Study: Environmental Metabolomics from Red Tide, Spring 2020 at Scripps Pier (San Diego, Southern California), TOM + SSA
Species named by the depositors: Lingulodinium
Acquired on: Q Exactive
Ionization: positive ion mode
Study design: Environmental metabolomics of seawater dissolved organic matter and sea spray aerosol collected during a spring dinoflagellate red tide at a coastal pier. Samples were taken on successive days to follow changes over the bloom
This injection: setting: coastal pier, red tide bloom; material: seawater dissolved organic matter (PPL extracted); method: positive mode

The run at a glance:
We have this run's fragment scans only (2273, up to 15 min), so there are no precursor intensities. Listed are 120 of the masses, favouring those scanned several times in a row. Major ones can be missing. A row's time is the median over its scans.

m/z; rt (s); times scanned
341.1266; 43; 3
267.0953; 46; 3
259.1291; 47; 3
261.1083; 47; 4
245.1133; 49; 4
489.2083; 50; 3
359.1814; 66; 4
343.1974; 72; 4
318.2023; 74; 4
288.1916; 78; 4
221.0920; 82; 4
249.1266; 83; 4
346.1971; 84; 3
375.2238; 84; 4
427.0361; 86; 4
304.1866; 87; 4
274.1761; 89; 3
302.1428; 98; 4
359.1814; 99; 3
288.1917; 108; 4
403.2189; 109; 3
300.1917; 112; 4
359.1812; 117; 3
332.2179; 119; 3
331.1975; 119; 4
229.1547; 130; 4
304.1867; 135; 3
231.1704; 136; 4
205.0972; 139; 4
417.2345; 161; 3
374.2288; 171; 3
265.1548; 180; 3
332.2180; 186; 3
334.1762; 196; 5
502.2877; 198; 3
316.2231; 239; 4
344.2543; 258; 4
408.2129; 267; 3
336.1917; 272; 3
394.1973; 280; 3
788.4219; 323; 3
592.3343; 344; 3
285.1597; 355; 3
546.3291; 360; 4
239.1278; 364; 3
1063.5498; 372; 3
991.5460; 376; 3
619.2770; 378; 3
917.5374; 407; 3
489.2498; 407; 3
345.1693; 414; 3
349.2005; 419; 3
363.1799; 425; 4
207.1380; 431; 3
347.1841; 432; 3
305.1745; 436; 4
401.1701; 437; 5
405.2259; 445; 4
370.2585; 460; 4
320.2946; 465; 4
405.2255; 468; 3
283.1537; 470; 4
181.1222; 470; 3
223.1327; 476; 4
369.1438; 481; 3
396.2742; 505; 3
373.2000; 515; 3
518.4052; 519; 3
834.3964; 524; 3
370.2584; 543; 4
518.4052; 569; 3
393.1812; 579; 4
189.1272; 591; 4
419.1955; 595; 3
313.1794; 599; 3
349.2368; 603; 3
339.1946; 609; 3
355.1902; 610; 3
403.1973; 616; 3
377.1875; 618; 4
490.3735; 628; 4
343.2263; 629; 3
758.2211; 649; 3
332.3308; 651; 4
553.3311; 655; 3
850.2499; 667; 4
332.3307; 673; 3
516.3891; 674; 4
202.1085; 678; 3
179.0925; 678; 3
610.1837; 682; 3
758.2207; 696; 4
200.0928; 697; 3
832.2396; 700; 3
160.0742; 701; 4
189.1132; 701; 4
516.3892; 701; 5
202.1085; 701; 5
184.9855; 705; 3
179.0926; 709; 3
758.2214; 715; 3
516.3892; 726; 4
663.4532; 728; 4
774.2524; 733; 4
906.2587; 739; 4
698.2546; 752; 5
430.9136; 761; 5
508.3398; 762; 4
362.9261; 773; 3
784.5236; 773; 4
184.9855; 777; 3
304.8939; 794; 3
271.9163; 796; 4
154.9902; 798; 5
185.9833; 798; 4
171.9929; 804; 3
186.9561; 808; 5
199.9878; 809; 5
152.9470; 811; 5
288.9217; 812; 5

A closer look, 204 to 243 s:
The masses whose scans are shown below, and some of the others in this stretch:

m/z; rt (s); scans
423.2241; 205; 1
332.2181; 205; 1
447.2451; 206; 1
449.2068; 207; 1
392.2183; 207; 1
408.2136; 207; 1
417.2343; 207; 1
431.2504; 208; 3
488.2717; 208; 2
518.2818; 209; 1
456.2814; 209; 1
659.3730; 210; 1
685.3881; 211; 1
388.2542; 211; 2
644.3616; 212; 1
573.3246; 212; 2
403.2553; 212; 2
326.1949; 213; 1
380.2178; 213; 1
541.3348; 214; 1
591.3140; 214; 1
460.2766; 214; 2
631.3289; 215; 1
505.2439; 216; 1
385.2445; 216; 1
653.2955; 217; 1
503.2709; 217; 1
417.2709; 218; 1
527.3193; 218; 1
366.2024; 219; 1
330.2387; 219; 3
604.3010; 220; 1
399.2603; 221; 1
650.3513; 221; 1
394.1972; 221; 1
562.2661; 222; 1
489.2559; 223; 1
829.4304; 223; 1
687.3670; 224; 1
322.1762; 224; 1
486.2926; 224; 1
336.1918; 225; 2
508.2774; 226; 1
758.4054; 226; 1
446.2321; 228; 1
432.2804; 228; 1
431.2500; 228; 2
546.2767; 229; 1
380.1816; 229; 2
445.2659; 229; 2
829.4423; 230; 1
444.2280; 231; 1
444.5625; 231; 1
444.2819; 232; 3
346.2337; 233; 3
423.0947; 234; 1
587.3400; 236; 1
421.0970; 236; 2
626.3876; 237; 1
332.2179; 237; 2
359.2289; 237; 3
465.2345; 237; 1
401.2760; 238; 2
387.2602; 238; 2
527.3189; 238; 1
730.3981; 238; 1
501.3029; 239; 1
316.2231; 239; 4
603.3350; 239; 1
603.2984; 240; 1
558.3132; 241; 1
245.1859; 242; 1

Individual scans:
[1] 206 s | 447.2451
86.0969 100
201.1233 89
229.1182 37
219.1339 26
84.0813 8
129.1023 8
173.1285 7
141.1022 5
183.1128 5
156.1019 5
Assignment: [M+H]+ of C19H34N4O8; a weak lead is Asp-Leu-Leu-Ser, CC(C)CC(NC(=O)C(N)CC(=O)O)C(=O)NC(CC(C)C)C(=O)NC(CO)C(=O)O or something close to it. Likely class: Polypeptides.
Peak formulas, by exact mass: 229.1182 C10H17N2O4+; 219.1339 C9H19N2O4+; 201.1233 C9H17N2O3+; 183.1128 C9H15N2O2+; 173.1285 C8H17N2O2+; 156.1019 C8H14NO2+; 141.1022 C7H13N2O+; 86.0969 C5H12N+; 84.0813 C5H10N+

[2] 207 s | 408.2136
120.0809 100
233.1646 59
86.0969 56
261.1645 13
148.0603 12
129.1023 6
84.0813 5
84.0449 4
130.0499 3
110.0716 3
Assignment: Ion C20H30N3O6+, likely [M+H]+ of C20H29N3O6; structure open. Likely class: Polypeptides.
Candidates for C20H29N3O6 [M+H]+, with the chance of each: Leu-Phe-Glu, CC(C)CC(N)C(=O)NC(Cc1ccccc1)C(=O)NC(CCC(=O)O)C(=O)O, p=0.28; Ile-Phe-Glu, CCC(C)C(N)C(=O)NC(Cc1ccccc1)C(=O)NC(CCC(=O)O)C(=O)O, p=0.17; other, p=0.55
Peak formulas, by exact mass: 233.1646 C14H21N2O+; 148.0603 C5H10NO4+; 86.0969 C5H12N+; 84.0813 C5H10N+; 84.0449 C4H6NO+

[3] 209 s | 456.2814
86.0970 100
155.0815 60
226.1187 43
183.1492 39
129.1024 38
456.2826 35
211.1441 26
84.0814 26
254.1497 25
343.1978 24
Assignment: Ion formula probably C21H38N5O6+. This spectrum alone may not be enough to confirm it.
Peak formulas, by exact mass: 456.2826 C21H38N5O6+ (precursor); 343.1978 C15H27N4O5+; 254.1497 C12H20N3O3+; 226.1187 C10H16N3O3+; 211.1441 C11H19N2O2+; 183.1492 C10H19N2O+; 155.0815 C7H11N2O2+; 86.0970 C5H12N+; 84.0814 C5H10N+

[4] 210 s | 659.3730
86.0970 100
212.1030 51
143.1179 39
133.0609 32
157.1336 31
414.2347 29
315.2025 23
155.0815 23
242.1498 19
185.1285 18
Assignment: Ion formula probably C28H51N8O10+.
Peak formulas, by exact mass: 315.2025 C14H27N4O4+; 242.1498 C11H20N3O3+; 212.1030 C9H14N3O3+; 185.1285 C9H17N2O2+; 157.1336 C8H17N2O+; 155.0815 C7H11N2O2+; 143.1179 C7H15N2O+; 133.0609 C4H9N2O3+; 86.0970 C5H12N+

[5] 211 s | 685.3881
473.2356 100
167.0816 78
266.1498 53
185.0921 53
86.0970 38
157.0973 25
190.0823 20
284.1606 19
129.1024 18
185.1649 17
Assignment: Small ions: 167.0816 C8H11N2O2+, 157.0973 C7H13N2O2+, 86.0970 C5H12N+. Commonly read as 86.0970 (leucine or isoleucine immonium), though other structures fit.

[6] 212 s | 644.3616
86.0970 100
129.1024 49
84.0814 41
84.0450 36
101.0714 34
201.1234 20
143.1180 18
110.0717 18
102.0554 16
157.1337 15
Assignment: Small ions: 157.1337 C8H17N2O+, 143.1180 C7H15N2O+, 110.0717 C5H8N3+, 102.0554 C4H8NO2+, 101.0714 C4H9N2O+, 86.0970 C5H12N+, 84.0814 C5H10N+, 84.0450 C4H6NO+. Commonly read as 110.0717 (histidine immonium), 86.0970 (leucine or isoleucine immonium), 84.0814 (lysine or pipecolate immonium), though other structures fit.

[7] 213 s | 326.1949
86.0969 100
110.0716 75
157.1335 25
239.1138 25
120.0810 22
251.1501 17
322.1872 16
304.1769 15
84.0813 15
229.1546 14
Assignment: Small ions: 157.1335 C8H17N2O+, 110.0716 C5H8N3+, 86.0969 C5H12N+, 84.0813 C5H10N+. Commonly read as 110.0716 (histidine immonium), 86.0969 (leucine or isoleucine immonium), though other structures fit.

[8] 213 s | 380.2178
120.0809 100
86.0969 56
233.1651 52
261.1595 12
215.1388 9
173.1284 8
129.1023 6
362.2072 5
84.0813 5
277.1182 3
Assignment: Ion C19H30N3O5+, likely [M+H]+ of C19H29N3O5; structure open.
Candidates for C19H29N3O5 [M+H]+, with the chance of each: Leu-Phe-Thr, CC(C)CC(N)C(=O)NC(Cc1ccccc1)C(=O)NC(C(=O)O)C(C)O, p=0.23; other, p=0.77
Peak formulas, by exact mass: 362.2072 C19H28N3O4+; 261.1595 C15H21N2O2+; 233.1651 C14H21N2O+; 215.1388 C10H19N2O3+; 173.1284 C8H17N2O2+; 86.0969 C5H12N+; 84.0813 C5H10N+

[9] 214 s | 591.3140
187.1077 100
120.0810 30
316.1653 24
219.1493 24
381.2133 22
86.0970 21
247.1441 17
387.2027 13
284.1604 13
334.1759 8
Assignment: Small ions: 86.0970 C5H12N+. Commonly read as 86.0970 (leucine or isoleucine immonium), though other structures fit.

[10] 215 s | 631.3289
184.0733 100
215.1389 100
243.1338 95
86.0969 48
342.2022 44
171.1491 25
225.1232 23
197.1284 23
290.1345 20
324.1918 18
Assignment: Small ions: 86.0969 C5H12N+.

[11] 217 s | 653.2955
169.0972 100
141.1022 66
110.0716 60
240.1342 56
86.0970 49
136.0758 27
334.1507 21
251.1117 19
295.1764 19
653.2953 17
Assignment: Ion formula probably C29H45N6O9S+.
Peak formulas, by exact mass: 653.2953 C29H45N6O9S+ (precursor); 240.1342 C11H18N3O3+; 169.0972 C8H13N2O2+; 141.1022 C7H13N2O+; 136.0758 C8H10NO+; 110.0716 C5H8N3+; 86.0970 C5H12N+

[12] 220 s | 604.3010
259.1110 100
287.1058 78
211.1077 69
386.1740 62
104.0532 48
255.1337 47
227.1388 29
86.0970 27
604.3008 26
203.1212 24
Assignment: Small ions: 86.0970 C5H12N+. Commonly read as 86.0970 (leucine or isoleucine immonium), though other structures fit.

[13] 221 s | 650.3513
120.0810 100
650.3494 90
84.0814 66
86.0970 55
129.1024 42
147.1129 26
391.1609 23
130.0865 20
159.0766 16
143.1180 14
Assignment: Ion formula probably C30H48N7O9+.
Peak formulas, by exact mass: 650.3494 C30H48N7O9+ (precursor); 159.0766 C6H11N2O3+; 147.1129 C6H15N2O2+; 143.1180 C7H15N2O+; 130.0865 C6H12NO2+; 86.0970 C5H12N+; 84.0814 C5H10N+

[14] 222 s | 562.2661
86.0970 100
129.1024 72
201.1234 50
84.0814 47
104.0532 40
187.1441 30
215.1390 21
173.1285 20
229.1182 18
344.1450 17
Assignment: Small ions: 173.1285 C8H17N2O2+, 86.0970 C5H12N+, 84.0814 C5H10N+. Commonly read as 86.0970 (leucine or isoleucine immonium), 84.0814 (lysine or pipecolate immonium), though other structures fit.

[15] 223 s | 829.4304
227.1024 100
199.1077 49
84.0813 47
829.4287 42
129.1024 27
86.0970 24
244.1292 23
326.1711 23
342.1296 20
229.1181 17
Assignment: Small ions: 86.0970 C5H12N+, 84.0813 C5H10N+. Commonly read as 86.0970 (leucine or isoleucine immonium), 84.0813 (lysine or pipecolate immonium), though other structures fit.

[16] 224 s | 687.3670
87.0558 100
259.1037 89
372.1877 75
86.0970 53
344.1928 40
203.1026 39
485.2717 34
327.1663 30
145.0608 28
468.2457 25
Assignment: Small ions: 145.0608 C5H9N2O3+, 87.0558 C3H7N2O+, 86.0970 C5H12N+. Commonly read as 86.0970 (leucine or isoleucine immonium), though other structures fit.

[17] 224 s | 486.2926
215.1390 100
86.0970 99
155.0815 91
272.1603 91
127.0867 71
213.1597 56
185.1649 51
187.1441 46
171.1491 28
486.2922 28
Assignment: Ion formula probably C22H40N5O7+.
Peak formulas, by exact mass: 486.2922 C22H40N5O7+ (precursor); 272.1603 C12H22N3O4+; 215.1390 C10H19N2O3+; 213.1597 C11H21N2O2+; 187.1441 C9H19N2O2+; 185.1649 C10H21N2O+; 171.1491 C9H19N2O+; 155.0815 C7H11N2O2+; 127.0867 C6H11N2O+; 86.0970 C5H12N+

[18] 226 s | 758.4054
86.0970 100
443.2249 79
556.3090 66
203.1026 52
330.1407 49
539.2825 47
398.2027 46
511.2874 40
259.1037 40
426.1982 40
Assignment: Small ions: 86.0970 C5H12N+. Commonly read as 86.0970 (leucine or isoleucine immonium), though other structures fit.

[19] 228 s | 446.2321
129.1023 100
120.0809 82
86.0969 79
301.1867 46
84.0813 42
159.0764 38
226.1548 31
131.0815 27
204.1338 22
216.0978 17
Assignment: Small ions: 159.0764 C6H11N2O3+, 131.0815 C5H11N2O2+, 86.0969 C5H12N+, 84.0813 C5H10N+. Commonly read as 86.0969 (leucine or isoleucine immonium), 84.0813 (lysine or pipecolate immonium), though other structures fit. Formula candidates: C20H36N3O6S+ 0.09.

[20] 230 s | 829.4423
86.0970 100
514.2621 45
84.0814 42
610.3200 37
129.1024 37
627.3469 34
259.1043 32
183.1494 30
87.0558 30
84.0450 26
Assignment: Small ions: 87.0558 C3H7N2O+, 86.0970 C5H12N+, 84.0814 C5H10N+, 84.0450 C4H6NO+. Commonly read as 86.0970 (leucine or isoleucine immonium), 84.0814 (lysine or pipecolate immonium), 84.0450 (glutamate or glutamine fragment), though other structures fit.

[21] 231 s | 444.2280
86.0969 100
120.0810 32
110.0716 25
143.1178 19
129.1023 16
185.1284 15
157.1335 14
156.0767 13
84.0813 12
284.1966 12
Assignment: Formula candidates: C27H30N3O3+ 0.75. The first would be C27H29N3O3 as [M+H]+. Assuming C27H30N3O3+: fragments: 185.1284 C9H17N2O2+, 157.1335 C8H17N2O+, 156.0767 C6H10N3O2+, 143.1178 C7H15N2O+, 110.0716 C5H8N3+, 86.0969 C5H12N+, 84.0813 C5H10N+.

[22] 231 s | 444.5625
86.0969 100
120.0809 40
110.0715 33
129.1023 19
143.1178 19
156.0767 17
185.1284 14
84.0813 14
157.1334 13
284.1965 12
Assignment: Small ions: 157.1334 C8H17N2O+, 156.0767 C6H10N3O2+, 143.1178 C7H15N2O+, 110.0715 C5H8N3+, 86.0969 C5H12N+, 84.0813 C5H10N+. Commonly read as 110.0715 (histidine immonium), 86.0969 (leucine or isoleucine immonium), though other structures fit.

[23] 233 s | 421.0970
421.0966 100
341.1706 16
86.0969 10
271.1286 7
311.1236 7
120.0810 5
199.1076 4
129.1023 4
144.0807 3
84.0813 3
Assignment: Small ions: 144.0807 C10H10N+, 86.0969 C5H12N+, 84.0813 C5H10N+. Commonly read as 86.0969 (leucine or isoleucine immonium), 84.0813 (lysine or pipecolate immonium), though other structures fit.

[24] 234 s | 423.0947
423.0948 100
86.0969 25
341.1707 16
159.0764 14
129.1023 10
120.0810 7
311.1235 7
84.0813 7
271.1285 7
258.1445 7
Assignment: Small ions: 159.0764 C6H11N2O3+, 86.0969 C5H12N+, 84.0813 C5H10N+. Commonly read as 86.0969 (leucine or isoleucine immonium), 84.0813 (lysine or pipecolate immonium), though other structures fit.

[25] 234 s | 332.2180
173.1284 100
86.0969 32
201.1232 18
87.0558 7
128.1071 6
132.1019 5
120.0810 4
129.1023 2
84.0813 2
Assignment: Ion C15H30N3O5+, likely [M+H]+ of C15H29N3O5; structure open.
Candidates for C15H29N3O5 [M+H]+, with the chance of each: Ser-Ile-Ile, CCC(C)C(NC(=O)C(NC(=O)C(N)CO)C(C)CC)C(=O)O, p=0.16; Ser-Ile-Leu, CCC(C)C(NC(=O)C(N)CO)C(=O)NC(CC(C)C)C(=O)O, p=0.10; Ser-Leu-Leu, CC(C)CC(NC(=O)C(CC(C)C)NC(=O)C(N)CO)C(=O)O, p=0.04; Ser-Leu-Ile, CCC(C)C(NC(=O)C(CC(C)C)NC(=O)C(N)CO)C(=O)O, p=0.04; other, p=0.66
Peak formulas, by exact mass: 201.1232 C9H17N2O3+; 173.1284 C8H17N2O2+; 132.1019 C6H14NO2+; 128.1071 C7H14NO+; 87.0558 C3H7N2O+; 86.0969 C5H12N+

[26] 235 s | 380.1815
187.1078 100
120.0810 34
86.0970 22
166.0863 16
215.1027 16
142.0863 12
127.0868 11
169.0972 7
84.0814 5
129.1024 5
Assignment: [M+H]+ of C18H25N3O6; a weak lead is Asp-Val-Phe, CC(C)C(NC(=O)C(N)CC(=O)O)C(=O)NC(Cc1ccccc1)C(=O)O or something close to it. Likely class: Polypeptides.
Peak formulas, by exact mass: 215.1027 C9H15N2O4+; 187.1078 C8H15N2O3+; 169.0972 C8H13N2O2+; 166.0863 C9H12NO2+; 142.0863 C7H12NO2+; 127.0868 C6H11N2O+; 86.0970 C5H12N+; 84.0814 C5H10N+

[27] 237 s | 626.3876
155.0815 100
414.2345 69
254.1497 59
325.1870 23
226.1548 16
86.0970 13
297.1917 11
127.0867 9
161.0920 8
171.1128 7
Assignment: Ion formula probably C29H52N7O8+.
Peak formulas, by exact mass: 414.2345 C18H32N5O6+; 254.1497 C12H20N3O3+; 226.1548 C11H20N3O2+; 171.1128 C8H15N2O2+; 161.0920 C6H13N2O3+; 155.0815 C7H11N2O2+; 127.0867 C6H11N2O+; 86.0970 C5H12N+

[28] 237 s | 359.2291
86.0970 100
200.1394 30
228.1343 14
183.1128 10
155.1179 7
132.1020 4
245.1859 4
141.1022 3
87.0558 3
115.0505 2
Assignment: [M+H]+ of C16H30N4O5; a weak lead is Asn-Leu-Ile, CCC(C)C(NC(=O)C(CC(C)C)NC(=O)C(N)CC(N)=O)C(=O)O or something close to it. Likely class: Polypeptides.
Peak formulas, by exact mass: 228.1343 C10H18N3O3+; 200.1394 C9H18N3O2+; 183.1128 C9H15N2O2+; 155.1179 C8H15N2O+; 132.1020 C6H14NO2+; 86.0970 C5H12N+

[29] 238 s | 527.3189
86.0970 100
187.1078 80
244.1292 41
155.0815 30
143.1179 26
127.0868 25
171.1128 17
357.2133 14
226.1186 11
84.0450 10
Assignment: Small ions: 171.1128 C8H15N2O2+, 155.0815 C7H11N2O2+, 143.1179 C7H15N2O+, 127.0868 C6H11N2O+, 86.0970 C5H12N+, 84.0450 C4H6NO+. Commonly read as 86.0970 (leucine or isoleucine immonium), though other structures fit.

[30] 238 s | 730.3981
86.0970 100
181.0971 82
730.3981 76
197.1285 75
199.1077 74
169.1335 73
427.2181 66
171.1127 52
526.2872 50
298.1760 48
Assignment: Ion C32H56N7O12+, likely [M+H]+ of C32H55N7O12; structure open.
Peak formulas, by exact mass: 730.3981 C32H56N7O12+ (precursor); 298.1760 C14H24N3O4+; 199.1077 C9H15N2O3+; 197.1285 C10H17N2O2+; 181.0971 C9H13N2O2+; 171.1127 C8H15N2O2+; 169.1335 C9H17N2O+; 86.0970 C5H12N+

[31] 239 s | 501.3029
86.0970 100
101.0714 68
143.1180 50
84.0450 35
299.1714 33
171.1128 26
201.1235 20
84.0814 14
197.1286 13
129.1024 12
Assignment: Ion C22H41N6O7+, likely [M+H]+ of C22H40N6O7; structure open.
Peak formulas, by exact mass: 299.1714 C13H23N4O4+; 201.1235 C9H17N2O3+; 197.1286 C10H17N2O2+; 171.1128 C8H15N2O2+; 143.1180 C7H15N2O+; 101.0714 C4H9N2O+; 86.0970 C5H12N+; 84.0814 C5H10N+; 84.0450 C4H6NO+

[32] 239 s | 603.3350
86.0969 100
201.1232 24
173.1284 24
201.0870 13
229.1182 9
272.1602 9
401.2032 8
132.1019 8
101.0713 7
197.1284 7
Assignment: Ion formula probably C26H47N6O10+.
Peak formulas, by exact mass: 401.2032 C17H29N4O7+; 272.1602 C12H22N3O4+; 229.1182 C10H17N2O4+; 201.1232 C9H17N2O3+; 201.0870 C8H13N2O4+; 197.1284 C10H17N2O2+; 173.1284 C8H17N2O2+; 132.1019 C6H14NO2+; 101.0713 C4H9N2O+; 86.0969 C5H12N+

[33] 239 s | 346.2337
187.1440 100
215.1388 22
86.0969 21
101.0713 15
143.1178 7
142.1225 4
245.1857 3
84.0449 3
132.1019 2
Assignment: [M+H]+ of C16H31N3O5; a weak lead is Thr-Ile-Leu, CCC(C)C(NC(=O)C(N)C(C)O)C(=O)NC(CC(C)C)C(=O)O or something close to it. Likely class: Polypeptides.
Candidates for C16H31N3O5 [M+H]+, with the chance of each: Thr-Ile-Leu, CCC(C)C(NC(=O)C(N)C(C)O)C(=O)NC(CC(C)C)C(=O)O, p=0.09; Thr-Ile-Ile, CCC(C)C(NC(=O)C(NC(=O)C(N)C(C)O)C(C)CC)C(=O)O, p=0.05; Thr-Leu-Leu, CC(C)CC(NC(=O)C(CC(C)C)NC(=O)C(N)C(C)O)C(=O)O, p=0.05; Thr-Leu-Ile, CCC(C)C(NC(=O)C(CC(C)C)NC(=O)C(N)C(C)O)C(=O)O, p=0.04; other, p=0.77
Peak formulas, by exact mass: 215.1388 C10H19N2O3+; 187.1440 C9H19N2O2+; 143.1178 C7H15N2O+; 142.1225 C8H16NO+; 101.0713 C4H9N2O+; 86.0969 C5H12N+

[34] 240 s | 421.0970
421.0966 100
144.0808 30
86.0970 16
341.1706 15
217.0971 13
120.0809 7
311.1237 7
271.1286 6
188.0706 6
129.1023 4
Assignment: Small ions: 144.0808 C10H10N+, 86.0970 C5H12N+. Commonly read as 86.0970 (leucine or isoleucine immonium), though other structures fit.

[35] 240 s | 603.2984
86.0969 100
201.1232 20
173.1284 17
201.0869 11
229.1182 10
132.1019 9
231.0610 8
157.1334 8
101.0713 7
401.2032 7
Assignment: Ion C25H43N6O11+, likely [M+H]+ of C25H42N6O11; structure open.
Peak formulas, by exact mass: 231.0610 C8H11N2O6+; 229.1182 C10H17N2O4+; 201.1232 C9H17N2O3+; 201.0869 C8H13N2O4+; 173.1284 C8H17N2O2+; 157.1334 C8H17N2O+; 132.1019 C6H14NO2+; 101.0713 C4H9N2O+; 86.0969 C5H12N+

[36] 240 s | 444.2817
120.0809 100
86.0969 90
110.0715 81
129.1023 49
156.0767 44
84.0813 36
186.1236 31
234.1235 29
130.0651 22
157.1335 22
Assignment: Ion formula probably C20H38N5O6+. This ion alone may not settle the call.
Peak formulas, by exact mass: 234.1235 C12H16N3O2+; 186.1236 C8H16N3O2+; 157.1335 C8H17N2O+; 156.0767 C6H10N3O2+; 130.0651 C9H8N+; 110.0715 C5H8N3+; 86.0969 C5H12N+; 84.0813 C5H10N+

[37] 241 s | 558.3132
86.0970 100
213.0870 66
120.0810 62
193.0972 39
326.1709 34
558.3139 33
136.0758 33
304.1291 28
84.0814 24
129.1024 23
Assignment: [M+H]+ of C25H43N5O9; a weak lead is CCC(C)C(NC(=O)C(CC(=O)O)NC(=O)C(CC(C)C)NC(=O)C1CCCN1C(=O)C(N)C(C)O)C(=O)O or something close to it.
Peak formulas, by exact mass: 558.3139 C25H44N5O9+ (precursor); 326.1709 C15H24N3O5+; 304.1291 C15H18N3O4+; 213.0870 C9H13N2O4+; 193.0972 C10H13N2O2+; 136.0758 C8H10NO+; 86.0970 C5H12N+; 84.0814 C5H10N+

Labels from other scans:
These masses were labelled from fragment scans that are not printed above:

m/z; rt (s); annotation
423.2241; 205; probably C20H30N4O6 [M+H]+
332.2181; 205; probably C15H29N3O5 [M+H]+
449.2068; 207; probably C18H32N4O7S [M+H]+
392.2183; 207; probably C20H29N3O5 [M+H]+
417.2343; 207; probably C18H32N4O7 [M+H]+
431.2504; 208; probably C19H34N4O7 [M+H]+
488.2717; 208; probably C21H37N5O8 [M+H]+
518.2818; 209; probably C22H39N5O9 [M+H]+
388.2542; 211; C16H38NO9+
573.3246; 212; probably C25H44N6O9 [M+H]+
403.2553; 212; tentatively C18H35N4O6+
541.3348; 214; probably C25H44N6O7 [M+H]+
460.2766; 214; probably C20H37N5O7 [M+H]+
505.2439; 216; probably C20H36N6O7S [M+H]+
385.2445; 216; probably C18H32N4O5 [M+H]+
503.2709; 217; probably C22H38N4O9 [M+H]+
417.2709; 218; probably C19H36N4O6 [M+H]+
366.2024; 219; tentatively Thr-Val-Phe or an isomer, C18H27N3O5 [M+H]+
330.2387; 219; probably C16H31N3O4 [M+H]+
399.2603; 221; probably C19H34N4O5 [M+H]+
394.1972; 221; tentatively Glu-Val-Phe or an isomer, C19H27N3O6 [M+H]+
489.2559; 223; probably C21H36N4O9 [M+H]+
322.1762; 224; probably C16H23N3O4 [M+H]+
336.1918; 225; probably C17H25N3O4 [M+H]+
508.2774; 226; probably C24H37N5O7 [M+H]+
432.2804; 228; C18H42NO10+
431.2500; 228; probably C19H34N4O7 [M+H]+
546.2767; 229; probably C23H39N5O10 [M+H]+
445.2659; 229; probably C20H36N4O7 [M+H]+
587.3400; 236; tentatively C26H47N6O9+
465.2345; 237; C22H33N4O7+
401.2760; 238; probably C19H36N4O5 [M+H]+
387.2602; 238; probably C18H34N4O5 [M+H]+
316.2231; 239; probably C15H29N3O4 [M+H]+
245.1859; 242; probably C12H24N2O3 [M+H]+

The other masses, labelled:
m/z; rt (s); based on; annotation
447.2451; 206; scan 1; tentatively Asp-Leu-Leu-Ser or an isomer, C19H34N4O8 [M+H]+
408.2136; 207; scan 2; probably C20H29N3O6 [M+H]+
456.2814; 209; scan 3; tentatively C21H38N5O6+
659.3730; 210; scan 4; tentatively C28H51N8O10+
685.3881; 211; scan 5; unlabelled
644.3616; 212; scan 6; unlabelled
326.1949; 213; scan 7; unlabelled
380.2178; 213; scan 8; probably C19H29N3O5 [M+H]+
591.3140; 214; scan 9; unlabelled
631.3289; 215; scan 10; unlabelled
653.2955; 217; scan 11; tentatively C29H45N6O9S+
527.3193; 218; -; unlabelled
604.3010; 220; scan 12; unlabelled
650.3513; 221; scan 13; tentatively C30H48N7O9+
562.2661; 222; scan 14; unlabelled
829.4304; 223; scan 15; unlabelled
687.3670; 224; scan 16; unlabelled
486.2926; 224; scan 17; tentatively C22H40N5O7+
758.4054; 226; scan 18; unlabelled
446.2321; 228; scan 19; unlabelled
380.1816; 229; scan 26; tentatively Asp-Val-Phe or an isomer, C18H25N3O6 [M+H]+
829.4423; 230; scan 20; unlabelled
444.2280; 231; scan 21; unlabelled
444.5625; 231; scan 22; unlabelled
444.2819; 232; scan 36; tentatively C20H38N5O6+
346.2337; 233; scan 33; tentatively Thr-Ile-Leu or an isomer, C16H31N3O5 [M+H]+
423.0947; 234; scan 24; unlabelled
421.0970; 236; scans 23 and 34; unlabelled
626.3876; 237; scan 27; tentatively C29H52N7O8+
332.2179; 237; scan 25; probably C15H29N3O5 [M+H]+
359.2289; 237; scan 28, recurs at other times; tentatively Asn-Leu-Ile or an isomer, C16H30N4O5 [M+H]+ (perhaps background, or a peak's tail)
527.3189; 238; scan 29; unlabelled
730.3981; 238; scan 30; probably C32H55N7O12 [M+H]+
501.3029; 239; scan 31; probably C22H40N6O7 [M+H]+
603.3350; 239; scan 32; tentatively C26H47N6O10+
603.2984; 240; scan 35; probably C25H42N6O11 [M+H]+
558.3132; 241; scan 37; tentatively CCC(C)C(NC(=O)C(CC(=O)O)NC(=O)C(CC(C)C)NC(=O)C1CCCN1C(=O)C(N)C(C)O)C(=O)O or an isomer, C25H43N5O9 [M+H]+